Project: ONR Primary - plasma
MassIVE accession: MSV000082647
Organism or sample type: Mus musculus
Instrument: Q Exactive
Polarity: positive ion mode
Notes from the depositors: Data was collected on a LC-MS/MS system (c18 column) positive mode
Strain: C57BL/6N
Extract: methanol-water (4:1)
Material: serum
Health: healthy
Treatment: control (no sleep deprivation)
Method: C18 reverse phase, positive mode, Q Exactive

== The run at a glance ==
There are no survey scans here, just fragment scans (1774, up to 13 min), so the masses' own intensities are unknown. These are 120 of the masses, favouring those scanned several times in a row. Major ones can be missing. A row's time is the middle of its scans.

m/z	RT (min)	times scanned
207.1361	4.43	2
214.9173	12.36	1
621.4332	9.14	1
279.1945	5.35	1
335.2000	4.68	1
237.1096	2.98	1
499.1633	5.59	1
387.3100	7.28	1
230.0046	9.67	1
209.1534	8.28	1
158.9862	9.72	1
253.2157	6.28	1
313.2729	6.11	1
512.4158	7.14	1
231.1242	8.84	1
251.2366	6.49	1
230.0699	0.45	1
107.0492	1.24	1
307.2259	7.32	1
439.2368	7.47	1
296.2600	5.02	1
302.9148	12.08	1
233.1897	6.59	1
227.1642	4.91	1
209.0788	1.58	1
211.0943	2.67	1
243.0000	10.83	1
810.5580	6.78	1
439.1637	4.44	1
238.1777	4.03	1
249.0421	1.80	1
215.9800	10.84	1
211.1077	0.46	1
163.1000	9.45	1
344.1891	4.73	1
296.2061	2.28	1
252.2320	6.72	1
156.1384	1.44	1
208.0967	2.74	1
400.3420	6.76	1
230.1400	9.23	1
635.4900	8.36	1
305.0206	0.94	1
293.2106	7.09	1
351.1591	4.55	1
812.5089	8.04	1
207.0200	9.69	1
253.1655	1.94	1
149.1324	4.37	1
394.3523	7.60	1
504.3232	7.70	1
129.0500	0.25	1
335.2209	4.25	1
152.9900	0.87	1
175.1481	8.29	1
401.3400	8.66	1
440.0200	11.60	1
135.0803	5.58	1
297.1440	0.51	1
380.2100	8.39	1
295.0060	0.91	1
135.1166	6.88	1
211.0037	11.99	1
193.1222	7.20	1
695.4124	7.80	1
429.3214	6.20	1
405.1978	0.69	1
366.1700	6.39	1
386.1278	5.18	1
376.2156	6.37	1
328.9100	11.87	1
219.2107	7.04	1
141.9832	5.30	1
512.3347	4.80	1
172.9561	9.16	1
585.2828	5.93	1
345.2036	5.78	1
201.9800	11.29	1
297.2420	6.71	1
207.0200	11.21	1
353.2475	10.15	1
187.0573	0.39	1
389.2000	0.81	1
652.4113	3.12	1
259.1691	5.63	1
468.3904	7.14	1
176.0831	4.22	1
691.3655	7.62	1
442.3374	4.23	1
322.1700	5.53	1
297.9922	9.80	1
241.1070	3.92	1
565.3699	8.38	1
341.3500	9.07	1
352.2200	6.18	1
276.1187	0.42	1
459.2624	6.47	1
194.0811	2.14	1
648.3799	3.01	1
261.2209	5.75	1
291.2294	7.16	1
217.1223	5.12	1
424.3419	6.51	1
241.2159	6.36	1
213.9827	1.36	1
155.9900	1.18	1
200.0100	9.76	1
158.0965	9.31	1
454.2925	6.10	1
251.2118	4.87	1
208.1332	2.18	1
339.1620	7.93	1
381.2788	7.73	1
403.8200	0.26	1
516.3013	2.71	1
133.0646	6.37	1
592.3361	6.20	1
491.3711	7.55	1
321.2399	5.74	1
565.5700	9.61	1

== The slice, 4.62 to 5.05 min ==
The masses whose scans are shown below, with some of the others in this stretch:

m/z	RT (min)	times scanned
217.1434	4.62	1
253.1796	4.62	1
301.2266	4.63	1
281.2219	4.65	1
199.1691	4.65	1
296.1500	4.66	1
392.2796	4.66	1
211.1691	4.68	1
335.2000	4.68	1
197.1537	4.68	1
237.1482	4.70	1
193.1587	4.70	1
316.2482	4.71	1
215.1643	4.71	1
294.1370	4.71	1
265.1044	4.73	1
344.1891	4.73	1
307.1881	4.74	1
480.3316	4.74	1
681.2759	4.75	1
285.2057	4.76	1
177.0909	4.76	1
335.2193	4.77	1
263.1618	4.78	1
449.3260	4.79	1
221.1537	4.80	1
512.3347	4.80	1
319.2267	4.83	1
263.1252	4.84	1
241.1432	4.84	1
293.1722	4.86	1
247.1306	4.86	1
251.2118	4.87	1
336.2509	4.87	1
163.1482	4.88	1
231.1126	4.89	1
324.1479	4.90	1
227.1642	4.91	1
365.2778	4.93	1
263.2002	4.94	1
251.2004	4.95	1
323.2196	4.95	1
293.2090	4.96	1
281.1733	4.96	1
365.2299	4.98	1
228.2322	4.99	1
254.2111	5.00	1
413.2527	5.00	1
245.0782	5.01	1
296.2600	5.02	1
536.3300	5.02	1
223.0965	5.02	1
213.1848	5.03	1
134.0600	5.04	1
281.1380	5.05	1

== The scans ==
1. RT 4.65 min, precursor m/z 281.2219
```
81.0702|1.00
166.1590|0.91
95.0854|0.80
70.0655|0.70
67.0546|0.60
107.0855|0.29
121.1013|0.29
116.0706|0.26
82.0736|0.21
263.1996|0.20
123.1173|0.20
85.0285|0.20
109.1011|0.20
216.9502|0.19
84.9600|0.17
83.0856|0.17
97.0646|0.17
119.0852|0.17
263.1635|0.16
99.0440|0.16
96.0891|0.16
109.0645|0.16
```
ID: Ion C16H29N2O2+, likely [M+H]+ of C16H28N2O2; structure open. (p = 0.73).
Peak formulas, by exact mass:
- m/z 67.0546 C5H7+
- m/z 70.0655 C4H8N+
- m/z 81.0702 C6H9+
- m/z 83.0856 C6H11+ (C10H18N2O2 lost)
- m/z 85.0285 C4H5O2+ (C12H24N2 lost)
- m/z 95.0854 C7H11+ (C9H18N2O2 lost)
- m/z 97.0646 C6H9O+ (C10H20N2O lost)
- m/z 99.0440 C5H7O2+ (C11H22N2 lost)
- m/z 107.0855 C8H11+ (C8H18N2O2 lost)
- m/z 109.0645 C7H9O+ (C9H20N2O lost)
- m/z 109.1011 C8H13+ (C8H16N2O2 lost)
- m/z 116.0706 C5H10NO2+ (C11H19N lost)
- m/z 119.0852 C9H11+ (C7H18N2O2 lost)
- m/z 121.1013 C9H13+ (C7H16N2O2 lost)
- m/z 123.1173 C9H15+ (C7H14N2O2 lost)
- m/z 166.1590 C11H20N+ (C5H9NO2 lost)

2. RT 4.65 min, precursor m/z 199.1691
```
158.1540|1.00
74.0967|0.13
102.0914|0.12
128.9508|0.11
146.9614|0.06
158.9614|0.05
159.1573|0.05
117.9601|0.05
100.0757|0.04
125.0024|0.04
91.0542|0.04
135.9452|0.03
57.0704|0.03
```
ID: Ion C12H23O2+, likely [M+H]+ of C12H22O2; structure open. Some main peaks are unassigned, so the spectrum may be mixed.

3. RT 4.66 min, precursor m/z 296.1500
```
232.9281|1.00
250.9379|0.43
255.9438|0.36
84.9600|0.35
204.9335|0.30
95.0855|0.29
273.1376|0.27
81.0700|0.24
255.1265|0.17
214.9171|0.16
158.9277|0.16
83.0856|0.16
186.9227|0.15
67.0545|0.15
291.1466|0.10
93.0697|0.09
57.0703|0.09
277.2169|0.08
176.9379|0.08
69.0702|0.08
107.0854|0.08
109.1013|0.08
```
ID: Low-mass fragments fit 109.1013 C8H13+, 107.0854 C8H11+, 95.0855 C7H11+, 93.0697 C7H9+, 83.0856 C6H11+, 81.0700 C6H9+, 69.0702 C5H9+, 67.0545 C5H7+, 57.0703 C4H9+. No formula scored well. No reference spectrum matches.

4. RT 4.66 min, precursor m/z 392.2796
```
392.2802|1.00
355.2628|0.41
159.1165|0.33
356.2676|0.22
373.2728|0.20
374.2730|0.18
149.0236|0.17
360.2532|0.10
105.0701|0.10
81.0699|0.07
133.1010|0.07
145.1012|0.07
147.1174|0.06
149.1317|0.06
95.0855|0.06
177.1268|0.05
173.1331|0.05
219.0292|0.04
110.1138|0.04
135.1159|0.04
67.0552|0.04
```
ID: Best ion formula, uncertain: C23H38NO4+. (p = 0.90).
Candidates for C23H34O4 [M+NH4]+, with the chance of each:
- 21-acetoxypregnenolone, CC(=O)OCC(=O)C1CCC2C3CC=C4CC(O)CCC4(C)C3CCC12C: 0.23
- CC(=O)OC1CC(O)CC2=CCC3C4CCC(C(C)=O)C4(C)CCC3C21C: 0.04
- other: 0.73
Peak formulas, by exact mass:
- m/z 67.0552 C5H7+
- m/z 81.0699 C6H9+
- m/z 95.0855 C7H11+
- m/z 105.0701 C8H9+
- m/z 133.1010 C10H13+
- m/z 135.1159 C10H15+
- m/z 145.1012 C11H13+
- m/z 147.1174 C11H15+
- m/z 149.0236 C8H5O3+
- m/z 149.1317 C11H17+
- m/z 159.1165 C12H15+
- m/z 173.1331 C13H17+
- m/z 177.1268 C12H17O+
- m/z 360.2532 C22H34NO3+ (CH4O lost)
- m/z 392.2802 C23H38NO4+ precursor

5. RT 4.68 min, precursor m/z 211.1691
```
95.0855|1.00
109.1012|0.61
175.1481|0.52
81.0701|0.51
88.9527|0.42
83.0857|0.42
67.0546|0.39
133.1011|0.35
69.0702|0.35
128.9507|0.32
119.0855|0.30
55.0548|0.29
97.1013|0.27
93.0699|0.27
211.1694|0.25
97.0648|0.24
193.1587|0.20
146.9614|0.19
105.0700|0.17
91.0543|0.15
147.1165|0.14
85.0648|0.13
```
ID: Ion formula C13H23O2+; adduct and structure open. (p = 1.00).
Peak formulas, by exact mass:
- m/z 55.0548 C4H7+ (C9H16O2 lost)
- m/z 67.0546 C5H7+ (C8H16O2 lost)
- m/z 69.0702 C5H9+ (C8H14O2 lost)
- m/z 81.0701 C6H9+ (C7H14O2 lost)
- m/z 83.0857 C6H11+ (C7H12O2 lost)
- m/z 85.0648 C5H9O+ (C8H14O lost)
- m/z 91.0543 C7H7+
- m/z 93.0699 C7H9+ (C6H14O2 lost)
- m/z 95.0855 C7H11+ (C6H12O2 lost)
- m/z 97.0648 C6H9O+ (C7H14O lost)
- m/z 97.1013 C7H13+ (C6H10O2 lost)
- m/z 105.0700 C8H9+
- m/z 109.1012 C8H13+ (C5H10O2 lost)
- m/z 133.1011 C10H13+
- m/z 147.1165 C11H15+
- m/z 175.1481 C13H19+ (2 H2O lost)
- m/z 193.1587 C13H21O+ (H2O lost)
- m/z 211.1694 C13H23O2+ precursor

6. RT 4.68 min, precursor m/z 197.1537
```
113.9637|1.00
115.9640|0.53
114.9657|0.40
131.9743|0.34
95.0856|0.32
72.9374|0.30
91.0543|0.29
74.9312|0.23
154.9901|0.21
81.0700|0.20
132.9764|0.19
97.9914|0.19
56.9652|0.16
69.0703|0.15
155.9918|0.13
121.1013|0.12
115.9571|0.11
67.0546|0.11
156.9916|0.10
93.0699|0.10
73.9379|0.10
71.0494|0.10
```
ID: Best ion formula, uncertain: C12H21O2+. Some main peaks are unassigned, so the spectrum may be mixed.

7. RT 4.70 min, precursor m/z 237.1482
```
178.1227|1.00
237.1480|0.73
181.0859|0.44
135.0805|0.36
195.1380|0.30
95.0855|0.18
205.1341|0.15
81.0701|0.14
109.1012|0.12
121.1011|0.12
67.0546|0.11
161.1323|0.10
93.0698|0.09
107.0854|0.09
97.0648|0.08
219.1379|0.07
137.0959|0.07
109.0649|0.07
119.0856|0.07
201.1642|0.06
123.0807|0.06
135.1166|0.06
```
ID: Ion formula C14H21O3+; adduct and structure open. (p = 0.98).
Peak formulas, by exact mass:
- m/z 67.0546 C5H7+ (C9H14O3 lost)
- m/z 81.0701 C6H9+ (C8H12O3 lost)
- m/z 93.0698 C7H9+ (C7H12O3 lost)
- m/z 95.0855 C7H11+ (C7H10O3 lost)
- m/z 97.0648 C6H9O+ (C8H12O2 lost)
- m/z 107.0854 C8H11+ (C6H10O3 lost)
- m/z 109.0649 C7H9O+ (C7H12O2 lost)
- m/z 109.1012 C8H13+ (C6H8O3 lost)
- m/z 119.0856 C9H11+ (C5H10O3 lost)
- m/z 121.1011 C9H13+ (C5H8O3 lost)
- m/z 123.0807 C8H11O+ (C6H10O2 lost)
- m/z 135.0805 C9H11O+ (C5H10O2 lost)
- m/z 135.1166 C10H15+ (C4H6O3 lost)
- m/z 137.0959 C9H13O+ (C5H8O2 lost)
- m/z 161.1323 C12H17+ (C2H4O3 lost)
- m/z 181.0859 C10H13O3+ (C4H8 lost)
- m/z 195.1380 C12H19O2+ (C2H2O lost)
- m/z 219.1379 C14H19O2+ (H2O lost)
- m/z 237.1480 C14H21O3+ precursor

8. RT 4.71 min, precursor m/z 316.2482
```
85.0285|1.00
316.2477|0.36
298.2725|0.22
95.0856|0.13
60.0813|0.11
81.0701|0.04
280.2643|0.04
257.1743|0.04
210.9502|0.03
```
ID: Fragments are those of a acylcarnitine. Mass fits CAR 10:0, C17H33NO4, as [M+H]+.
Peak formulas, by exact mass:
- m/z 60.0813 C3H10N+
- m/z 81.0701 C6H9+
- m/z 85.0285 C4H5O2+
- m/z 95.0856 C7H11+
- m/z 316.2477 C17H34NO4+ precursor

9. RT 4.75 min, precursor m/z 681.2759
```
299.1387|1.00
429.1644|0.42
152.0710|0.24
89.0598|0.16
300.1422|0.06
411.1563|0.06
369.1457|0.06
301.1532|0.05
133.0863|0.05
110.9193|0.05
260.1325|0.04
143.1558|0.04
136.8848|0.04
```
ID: Low-mass fragments fit 152.0710 C8H10NO2+, 89.0598 C4H9O2+. No formula scored well. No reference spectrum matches.

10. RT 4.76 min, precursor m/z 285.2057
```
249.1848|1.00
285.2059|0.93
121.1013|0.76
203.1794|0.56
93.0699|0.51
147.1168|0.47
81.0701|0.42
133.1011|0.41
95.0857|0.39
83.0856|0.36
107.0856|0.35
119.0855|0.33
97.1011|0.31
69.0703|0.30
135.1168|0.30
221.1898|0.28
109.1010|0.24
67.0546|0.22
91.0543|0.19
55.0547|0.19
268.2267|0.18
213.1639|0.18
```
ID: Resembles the [M+H]+ spectrum of Nephromopsic acid (CCCCCCCCCCCCCC1OC(=O)C(C)C1C(=O)O, m/z 327.2530); the precursor differs by -C3H6. (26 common, 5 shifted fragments) That gives C16H28O4 ([M+H]+). Suggests C3H6 fewer (shorter chain). The link is tentative.
Peak formulas, by exact mass:
- m/z 55.0547 C4H7+
- m/z 67.0546 C5H7+
- m/z 69.0703 C5H9+
- m/z 81.0701 C6H9+
- m/z 83.0856 C6H11+
- m/z 91.0543 C7H7+
- m/z 93.0699 C7H9+ (C9H20O4 lost)
- m/z 95.0857 C7H11+ (C9H18O4 lost)
- m/z 97.1011 C7H13+ (C9H16O4 lost)
- m/z 107.0856 C8H11+ (C8H18O4 lost)
- m/z 109.1010 C8H13+ (C8H16O4 lost)
- m/z 119.0855 C9H11+
- m/z 121.1013 C9H13+ (C7H16O4 lost)
- m/z 133.1011 C10H13+
- m/z 135.1168 C10H15+ (C6H14O4 lost)
- m/z 147.1168 C11H15+
- m/z 203.1794 C15H23+
- m/z 221.1898 C15H25O+ (CH2O2 + H2O lost)
- m/z 249.1848 C16H25O2+ (2 H2O lost)
- m/z 285.2059 C16H29O4+ precursor

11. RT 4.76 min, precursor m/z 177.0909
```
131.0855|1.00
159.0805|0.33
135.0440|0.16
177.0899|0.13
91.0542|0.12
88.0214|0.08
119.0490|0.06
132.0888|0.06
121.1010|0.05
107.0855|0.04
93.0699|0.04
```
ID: Ion C11H13O2+, likely [M+H]+ of C11H12O2; structure open. (p = 0.89).
Peak formulas, by exact mass:
- m/z 91.0542 C7H7+ (C4H6O2 lost)
- m/z 107.0855 C8H11+ (C3H2O2 lost)
- m/z 119.0490 C8H7O+ (C3H6O lost)
- m/z 121.1010 C9H13+ (C2O2 lost)
- m/z 131.0855 C10H11+ (CH2O2 lost)
- m/z 135.0440 C8H7O2+ (C3H6 lost)
- m/z 159.0805 C11H11O+ (H2O lost)
- m/z 177.0899 C11H13O2+ precursor

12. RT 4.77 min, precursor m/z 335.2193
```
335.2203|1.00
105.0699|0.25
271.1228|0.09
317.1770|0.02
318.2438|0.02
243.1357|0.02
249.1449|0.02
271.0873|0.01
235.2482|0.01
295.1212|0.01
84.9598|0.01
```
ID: Ion C18H32NaO4+, likely [M+Na]+ of C18H32O4; structure open. (p = 0.92).
Peak formulas, by exact mass:
- m/z 105.0699 C8H9+
- m/z 335.2203 C18H32NaO4+ precursor

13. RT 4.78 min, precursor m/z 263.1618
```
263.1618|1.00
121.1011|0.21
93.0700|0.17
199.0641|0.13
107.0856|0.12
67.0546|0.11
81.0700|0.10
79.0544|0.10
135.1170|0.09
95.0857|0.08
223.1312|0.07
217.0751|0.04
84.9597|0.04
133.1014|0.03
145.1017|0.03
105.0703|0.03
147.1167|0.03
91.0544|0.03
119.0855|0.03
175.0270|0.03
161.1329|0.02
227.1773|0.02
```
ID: Best ion formula, uncertain: C14H24NaO3+. (p = 0.53).
Peak formulas, by exact mass:
- m/z 67.0546 C5H7+ (C9H17NaO3 lost)
- m/z 79.0544 C6H7+ (C8H17NaO3 lost)
- m/z 81.0700 C6H9+ (C8H15NaO3 lost)
- m/z 91.0544 C7H7+
- m/z 93.0700 C7H9+ (C7H15NaO3 lost)
- m/z 95.0857 C7H11+ (C7H13NaO3 lost)
- m/z 105.0703 C8H9+
- m/z 107.0856 C8H11+ (C6H13NaO3 lost)
- m/z 119.0855 C9H11+
- m/z 121.1011 C9H13+ (C5H11NaO3 lost)
- m/z 133.1014 C10H13+
- m/z 135.1170 C10H15+ (C4H9NaO3 lost)
- m/z 145.1017 C11H13+
- m/z 147.1167 C11H15+
- m/z 161.1329 C12H17+
- m/z 223.1312 C11H20NaO3+ (C3H4 lost)
- m/z 263.1618 C14H24NaO3+ precursor

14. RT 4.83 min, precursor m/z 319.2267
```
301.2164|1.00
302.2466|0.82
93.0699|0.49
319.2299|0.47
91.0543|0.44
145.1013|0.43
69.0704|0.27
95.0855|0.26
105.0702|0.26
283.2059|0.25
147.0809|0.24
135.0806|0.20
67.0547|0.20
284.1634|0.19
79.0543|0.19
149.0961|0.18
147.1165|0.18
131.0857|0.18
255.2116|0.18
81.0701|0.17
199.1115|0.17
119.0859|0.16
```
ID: Ion formula C20H31O3+; adduct and structure open. (p = 1.00).
Peak formulas, by exact mass:
- m/z 67.0547 C5H7+
- m/z 69.0704 C5H9+
- m/z 79.0543 C6H7+
- m/z 81.0701 C6H9+
- m/z 91.0543 C7H7+
- m/z 93.0699 C7H9+
- m/z 95.0855 C7H11+
- m/z 105.0702 C8H9+
- m/z 119.0859 C9H11+
- m/z 131.0857 C10H11+ (C10H20O3 lost)
- m/z 135.0806 C9H11O+ (C11H20O2 lost)
- m/z 145.1013 C11H13+ (C9H18O3 lost)
- m/z 147.0809 C10H11O+ (C10H20O2 lost)
- m/z 147.1165 C11H15+ (C9H16O3 lost)
- m/z 149.0961 C10H13O+ (C10H18O2 lost)
- m/z 255.2116 C19H27+ (CH2O2 + H2O lost)
- m/z 283.2059 C20H27O+ (2 H2O lost)
- m/z 301.2164 C20H29O2+ (H2O lost)
- m/z 319.2299 C20H31O3+ precursor

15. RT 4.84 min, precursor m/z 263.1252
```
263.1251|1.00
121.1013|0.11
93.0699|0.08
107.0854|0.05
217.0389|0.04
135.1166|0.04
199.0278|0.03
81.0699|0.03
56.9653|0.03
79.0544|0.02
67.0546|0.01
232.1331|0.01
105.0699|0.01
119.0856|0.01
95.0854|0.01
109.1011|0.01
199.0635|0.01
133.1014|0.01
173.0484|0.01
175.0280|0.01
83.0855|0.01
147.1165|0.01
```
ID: Ion formula C13H20NaO4+; adduct and structure open. Another ion of the same compound would help confirm this. (p = 0.94).
Peak formulas, by exact mass:
- m/z 67.0546 C5H7+ (C8H13NaO4 lost)
- m/z 79.0544 C6H7+ (C7H13NaO4 lost)
- m/z 81.0699 C6H9+ (C7H11NaO4 lost)
- m/z 83.0855 C6H11+ (C7H9NaO4 lost)
- m/z 93.0699 C7H9+ (C6H11NaO4 lost)
- m/z 95.0854 C7H11+ (C6H9NaO4 lost)
- m/z 105.0699 C8H9+ (C5H11NaO4 lost)
- m/z 107.0854 C8H11+ (C5H9NaO4 lost)
- m/z 109.1011 C8H13+ (C5H7NaO4 lost)
- m/z 119.0856 C9H11+ (C4H9NaO4 lost)
- m/z 121.1013 C9H13+ (C4H7NaO4 lost)
- m/z 133.1014 C10H13+ (C3H7NaO4 lost)
- m/z 135.1166 C10H15+ (C3H5NaO4 lost)
- m/z 147.1165 C11H15+ (C2H5NaO4 lost)
- m/z 263.1251 C13H20NaO4+ precursor

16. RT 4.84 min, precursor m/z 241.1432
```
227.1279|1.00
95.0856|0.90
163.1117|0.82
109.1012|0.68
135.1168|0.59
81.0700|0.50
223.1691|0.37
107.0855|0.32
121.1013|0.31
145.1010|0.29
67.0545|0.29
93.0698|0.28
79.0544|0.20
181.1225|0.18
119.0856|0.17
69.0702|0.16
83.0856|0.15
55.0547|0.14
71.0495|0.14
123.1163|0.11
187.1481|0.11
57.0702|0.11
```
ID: Ion C13H21O4+, likely [M+H]+ of C13H20O4; structure open. (p = 0.94).
Peak formulas, by exact mass:
- m/z 55.0547 C4H7+ (C9H14O4 lost)
- m/z 57.0702 C4H9+ (C9H12O4 lost)
- m/z 67.0545 C5H7+ (C8H14O4 lost)
- m/z 69.0702 C5H9+ (C8H12O4 lost)
- m/z 71.0495 C4H7O+ (C9H14O3 lost)
- m/z 79.0544 C6H7+ (C7H14O4 lost)
- m/z 81.0700 C6H9+ (C7H12O4 lost)
- m/z 83.0856 C6H11+ (C7H10O4 lost)
- m/z 93.0698 C7H9+ (C6H12O4 lost)
- m/z 95.0856 C7H11+ (C6H10O4 lost)
- m/z 107.0855 C8H11+ (C5H10O4 lost)
- m/z 109.1012 C8H13+ (C5H8O4 lost)
- m/z 119.0856 C9H11+ (C4H10O4 lost)
- m/z 121.1013 C9H13+ (C4H8O4 lost)
- m/z 123.1163 C9H15+ (C4H6O4 lost)
- m/z 135.1168 C10H15+ (C3H6O4 lost)
- m/z 145.1010 C11H13+
- m/z 163.1117 C11H15O+ (C2H6O3 lost)
- m/z 181.1225 C11H17O2+ (C2H4O2 lost)
- m/z 227.1279 C12H19O4+ (CH2 lost)

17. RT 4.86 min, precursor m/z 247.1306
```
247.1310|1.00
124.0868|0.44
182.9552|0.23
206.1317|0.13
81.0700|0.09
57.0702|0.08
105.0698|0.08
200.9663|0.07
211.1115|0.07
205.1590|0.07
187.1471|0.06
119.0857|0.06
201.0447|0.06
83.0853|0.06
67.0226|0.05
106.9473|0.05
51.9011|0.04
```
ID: Ion formula C13H20NaO3+; adduct and structure open. Another ion of the same compound would help confirm this. (p = 0.94).
Peak formulas, by exact mass:
- m/z 57.0702 C4H9+ (C9H11NaO3 lost)
- m/z 81.0700 C6H9+ (C7H11NaO3 lost)
- m/z 83.0853 C6H11+ (C7H9NaO3 lost)
- m/z 105.0698 C8H9+ (C5H11NaO3 lost)
- m/z 119.0857 C9H11+ (C4H9NaO3 lost)
- m/z 247.1310 C13H20NaO3+ precursor

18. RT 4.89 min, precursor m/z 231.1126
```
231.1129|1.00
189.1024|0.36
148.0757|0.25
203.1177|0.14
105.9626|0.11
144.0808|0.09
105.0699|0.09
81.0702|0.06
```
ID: Ion formula C13H15N2O2+; adduct and structure open. (p = 0.99).
Peak formulas, by exact mass:
- m/z 81.0702 C6H9+ (C7H6N2O2 lost)
- m/z 105.0699 C8H9+ (C5H6N2O2 lost)
- m/z 144.0808 C10H10N+ (C3H5NO2 lost)
- m/z 148.0757 C9H10NO+ (C4H5NO lost)
- m/z 189.1024 C11H13N2O+ (C2H2O lost)
- m/z 203.1177 C12H15N2O+ (CO lost)
- m/z 231.1129 C13H15N2O2+ precursor

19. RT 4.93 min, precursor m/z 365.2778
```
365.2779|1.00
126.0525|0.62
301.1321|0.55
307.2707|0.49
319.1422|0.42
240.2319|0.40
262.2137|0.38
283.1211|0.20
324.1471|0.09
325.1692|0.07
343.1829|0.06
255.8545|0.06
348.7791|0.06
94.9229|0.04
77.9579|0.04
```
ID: [M+Na]+ of C19H38N2O3: Lauramidopropyl betaine, CCCCCCCCCCCC(=O)NCCC[N+](C)(C)CC(=O)[O-], or an isomer much like it. (p = 0.97).
Peak formulas, by exact mass:
- m/z 126.0525 C4H9NNaO2+
- m/z 240.2319 C15H30NO+ (C4H8NNaO2 lost)
- m/z 262.2137 C15H29NNaO+ (C4H9NO2 lost)
- m/z 307.2707 C17H36N2NaO+ (C2H2O2 lost)
- m/z 365.2779 C19H38N2NaO3+ precursor

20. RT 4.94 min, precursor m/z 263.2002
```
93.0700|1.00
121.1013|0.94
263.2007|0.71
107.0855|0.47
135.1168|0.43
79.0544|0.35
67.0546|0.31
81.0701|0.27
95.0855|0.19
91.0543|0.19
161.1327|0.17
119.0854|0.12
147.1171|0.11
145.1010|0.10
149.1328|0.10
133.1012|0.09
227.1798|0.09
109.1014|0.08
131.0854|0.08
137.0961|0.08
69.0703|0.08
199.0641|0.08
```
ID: Ion formula C17H27O2+; adduct and structure open. (p = 1.00).
Peak formulas, by exact mass:
- m/z 67.0546 C5H7+ (C12H20O2 lost)
- m/z 69.0703 C5H9+ (C12H18O2 lost)
- m/z 79.0544 C6H7+ (C11H20O2 lost)
- m/z 81.0701 C6H9+ (C11H18O2 lost)
- m/z 91.0543 C7H7+ (C10H20O2 lost)
- m/z 93.0700 C7H9+ (C10H18O2 lost)
- m/z 95.0855 C7H11+ (C10H16O2 lost)
- m/z 107.0855 C8H11+ (C9H16O2 lost)
- m/z 109.1014 C8H13+ (C9H14O2 lost)
- m/z 119.0854 C9H11+ (C8H16O2 lost)
- m/z 121.1013 C9H13+ (C8H14O2 lost)
- m/z 131.0854 C10H11+ (C7H16O2 lost)
- m/z 133.1012 C10H13+ (C7H14O2 lost)
- m/z 135.1168 C10H15+ (C7H12O2 lost)
- m/z 137.0961 C9H13O+ (C8H14O lost)
- m/z 145.1010 C11H13+ (C6H14O2 lost)
- m/z 147.1171 C11H15+ (C6H12O2 lost)
- m/z 149.1328 C11H17+ (C6H10O2 lost)
- m/z 161.1327 C12H17+ (C5H10O2 lost)
- m/z 227.1798 C17H23+ (2 H2O lost)
- m/z 263.2007 C17H27O2+ precursor

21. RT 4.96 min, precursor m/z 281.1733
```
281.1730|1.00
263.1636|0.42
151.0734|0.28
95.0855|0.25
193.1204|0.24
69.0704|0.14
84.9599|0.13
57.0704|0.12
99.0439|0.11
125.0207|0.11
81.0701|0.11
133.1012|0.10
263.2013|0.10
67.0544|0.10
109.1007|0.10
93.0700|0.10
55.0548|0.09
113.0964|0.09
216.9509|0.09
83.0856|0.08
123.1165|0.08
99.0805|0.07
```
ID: Mass differences fit H2O to 263.1636. Low-mass fragments fit 133.1012 C10H13+, 123.1165 C9H15+, 113.0964 C7H13O+, 109.1007 C8H13+, 99.0805 C6H11O+, 99.0439 C5H7O2+, 95.0855 C7H11+, 93.0700 C7H9+, 83.0856 C6H11+, 81.0701 C6H9+, 69.0704 C5H9+, 67.0544 C5H7+, 57.0704 C4H9+, 55.0548 C4H7+. No formula scored well. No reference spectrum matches.

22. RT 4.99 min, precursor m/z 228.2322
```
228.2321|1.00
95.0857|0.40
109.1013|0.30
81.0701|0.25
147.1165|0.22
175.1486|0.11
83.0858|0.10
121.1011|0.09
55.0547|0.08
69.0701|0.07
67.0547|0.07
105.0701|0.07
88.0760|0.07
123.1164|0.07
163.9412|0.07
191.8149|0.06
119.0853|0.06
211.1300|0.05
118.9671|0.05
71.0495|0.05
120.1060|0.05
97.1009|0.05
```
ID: Ion C14H30NO+, likely [M+H]+ of C14H29NO; structure open. (p = 0.79).
Peak formulas, by exact mass:
- m/z 55.0547 C4H7+ (C10H23NO lost)
- m/z 67.0547 C5H7+
- m/z 69.0701 C5H9+ (C9H21NO lost)
- m/z 71.0495 C4H7O+ (C10H23N lost)
- m/z 81.0701 C6H9+
- m/z 83.0858 C6H11+ (C8H19NO lost)
- m/z 88.0760 C4H10NO+ (C10H20 lost)
- m/z 95.0857 C7H11+
- m/z 97.1009 C7H13+ (C7H17NO lost)
- m/z 109.1013 C8H13+
- m/z 121.1011 C9H13+
- m/z 123.1164 C9H15+
- m/z 228.2321 C14H30NO+ precursor

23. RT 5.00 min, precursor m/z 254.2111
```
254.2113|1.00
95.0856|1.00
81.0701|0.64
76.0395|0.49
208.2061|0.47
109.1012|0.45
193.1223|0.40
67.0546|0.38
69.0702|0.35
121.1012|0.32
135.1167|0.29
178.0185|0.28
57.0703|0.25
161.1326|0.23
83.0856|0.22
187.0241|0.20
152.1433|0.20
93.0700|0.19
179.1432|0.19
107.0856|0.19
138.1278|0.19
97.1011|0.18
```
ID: Ion formula C15H28NO2+; adduct and structure open. (p = 0.99).
Peak formulas, by exact mass:
- m/z 57.0703 C4H9+ (C11H19NO2 lost)
- m/z 67.0546 C5H7+ (C10H21NO2 lost)
- m/z 69.0702 C5H9+ (C10H19NO2 lost)
- m/z 76.0395 C2H6NO2+ (C13H22 lost)
- m/z 81.0701 C6H9+ (C9H19NO2 lost)
- m/z 83.0856 C6H11+ (C9H17NO2 lost)
- m/z 93.0700 C7H9+ (C8H19NO2 lost)
- m/z 95.0856 C7H11+ (C8H17NO2 lost)
- m/z 97.1011 C7H13+ (C8H15NO2 lost)
- m/z 107.0856 C8H11+ (C7H17NO2 lost)
- m/z 109.1012 C8H13+ (C7H15NO2 lost)
- m/z 121.1012 C9H13+ (C6H15NO2 lost)
- m/z 135.1167 C10H15+ (C5H13NO2 lost)
- m/z 138.1278 C9H16N+ (C6H12O2 lost)
- m/z 152.1433 C10H18N+ (C5H10O2 lost)
- m/z 161.1326 C12H17+
- m/z 179.1432 C12H19O+ (C3H9NO lost)
- m/z 208.2061 C14H26N+ (CH2O2 lost)
- m/z 254.2113 C15H28NO2+ precursor

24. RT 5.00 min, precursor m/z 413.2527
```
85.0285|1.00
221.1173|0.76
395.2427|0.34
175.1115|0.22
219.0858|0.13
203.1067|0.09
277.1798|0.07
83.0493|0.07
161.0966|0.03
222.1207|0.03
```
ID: Best ion formula, uncertain: C22H37O7+. (p = 0.80).
Peak formulas, by exact mass:
- m/z 83.0493 C5H7O+
- m/z 85.0285 C4H5O2+
- m/z 175.1115 C12H15O+
- m/z 203.1067 C13H15O2+
- m/z 219.0858 C9H15O6+ (C13H22O lost)
- m/z 221.1173 C13H17O3+ (C9H20O4 lost)
- m/z 277.1798 C17H25O3+ (C5H12O4 lost)
- m/z 395.2427 C22H35O6+ (H2O lost)

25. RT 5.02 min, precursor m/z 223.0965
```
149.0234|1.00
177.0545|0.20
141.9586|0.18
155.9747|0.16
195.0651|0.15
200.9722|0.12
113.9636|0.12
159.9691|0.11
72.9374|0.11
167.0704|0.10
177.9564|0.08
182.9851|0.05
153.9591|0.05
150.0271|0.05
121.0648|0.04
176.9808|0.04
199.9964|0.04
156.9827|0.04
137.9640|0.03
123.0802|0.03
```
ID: C12H14O4, seen as [M+H]+; assigned to Diethyl phthalate, CCOC(=O)c1ccccc1C(=O)OCC. (p = 0.92).
Candidates for C12H14O4 [M+H]+, with the chance of each:
- Diethyl phthalate, CCOC(=O)c1ccccc1C(=O)OCC: 0.92
- other: 0.08
Peak formulas, by exact mass:
- m/z 121.0648 C8H9O+ (C4H6O3 lost)
- m/z 149.0234 C8H5O3+ (C4H10O lost)
- m/z 167.0704 C9H11O3+ (C3H4O lost)
- m/z 177.0545 C10H9O3+ (C2H6O lost)
- m/z 195.0651 C10H11O4+ (C2H4 lost)

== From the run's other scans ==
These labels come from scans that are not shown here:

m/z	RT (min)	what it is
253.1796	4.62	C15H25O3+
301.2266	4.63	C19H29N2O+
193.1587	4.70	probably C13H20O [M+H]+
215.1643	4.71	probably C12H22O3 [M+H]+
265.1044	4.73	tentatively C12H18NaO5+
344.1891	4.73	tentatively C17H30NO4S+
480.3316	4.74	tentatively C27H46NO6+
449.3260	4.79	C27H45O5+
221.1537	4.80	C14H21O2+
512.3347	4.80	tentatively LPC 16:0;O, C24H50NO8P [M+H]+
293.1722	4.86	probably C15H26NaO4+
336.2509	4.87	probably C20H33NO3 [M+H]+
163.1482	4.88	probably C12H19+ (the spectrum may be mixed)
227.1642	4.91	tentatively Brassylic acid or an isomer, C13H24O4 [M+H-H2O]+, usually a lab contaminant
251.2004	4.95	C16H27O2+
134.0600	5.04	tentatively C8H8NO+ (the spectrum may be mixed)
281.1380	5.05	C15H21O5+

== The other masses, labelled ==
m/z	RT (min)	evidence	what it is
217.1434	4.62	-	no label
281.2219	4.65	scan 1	probably C16H28N2O2 [M+H]+
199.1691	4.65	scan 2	probably C12H22O2 [M+H]+ (the spectrum may be mixed)
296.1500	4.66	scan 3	no label
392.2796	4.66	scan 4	tentatively C23H38NO4+
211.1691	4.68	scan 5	C13H23O2+
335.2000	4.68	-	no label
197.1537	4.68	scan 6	tentatively C12H21O2+ (the spectrum may be mixed)
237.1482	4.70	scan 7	C14H21O3+
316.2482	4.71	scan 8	CAR 10:0, C17H33NO4 [M+H]+
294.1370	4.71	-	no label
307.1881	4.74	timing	probably [M+Na]+ of the molecule that gives 285.2057 (C16H28O4)
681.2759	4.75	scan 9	no label
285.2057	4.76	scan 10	probably C16H28O4 [M+H]+
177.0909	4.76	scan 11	probably C11H12O2 [M+H]+
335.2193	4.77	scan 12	probably C18H32O4 [M+Na]+
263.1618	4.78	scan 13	tentatively C14H24NaO3+
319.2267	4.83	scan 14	C20H31O3+
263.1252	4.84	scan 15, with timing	probably [M+Na]+ of the molecule that gives 241.1432 (C13H20O4)
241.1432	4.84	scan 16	probably C13H20O4 [M+H]+
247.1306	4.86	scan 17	probably C13H20NaO3+
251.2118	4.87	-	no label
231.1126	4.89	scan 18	C13H15N2O2+
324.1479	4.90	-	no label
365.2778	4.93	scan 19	Lauramidopropyl betaine or an isomer, C19H38N2O3 [M+Na]+, usually a lab contaminant
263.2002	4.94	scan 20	C17H27O2+
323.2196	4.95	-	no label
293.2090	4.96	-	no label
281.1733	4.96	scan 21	no label
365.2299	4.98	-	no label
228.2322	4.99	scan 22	probably C14H29NO [M+H]+
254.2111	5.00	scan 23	C15H28NO2+
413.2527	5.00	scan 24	tentatively C22H37O7+
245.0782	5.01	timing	probably [M+Na]+ of the molecule that gives 223.0965 (Diethyl phthalate), usually a lab contaminant
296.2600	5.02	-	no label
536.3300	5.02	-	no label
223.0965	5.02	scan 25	Diethyl phthalate, C12H14O4 [M+H]+, usually a lab contaminant
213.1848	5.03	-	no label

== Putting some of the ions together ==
- At 4.76 min, 2 masses probably come from one molecule, C16H28O4: 285.2057 [M+H]+ and 307.1881 [M+Na]+.
- At 4.84 min, 2 masses probably come from one molecule, C13H20O4: 241.1432 [M+H]+ and 263.1252 [M+Na]+.
- At 5.02 min, 2 masses probably come from one molecule, Diethyl phthalate (C12H14O4), usually a lab contaminant: 223.0965 [M+H]+ and 245.0782 [M+Na]+.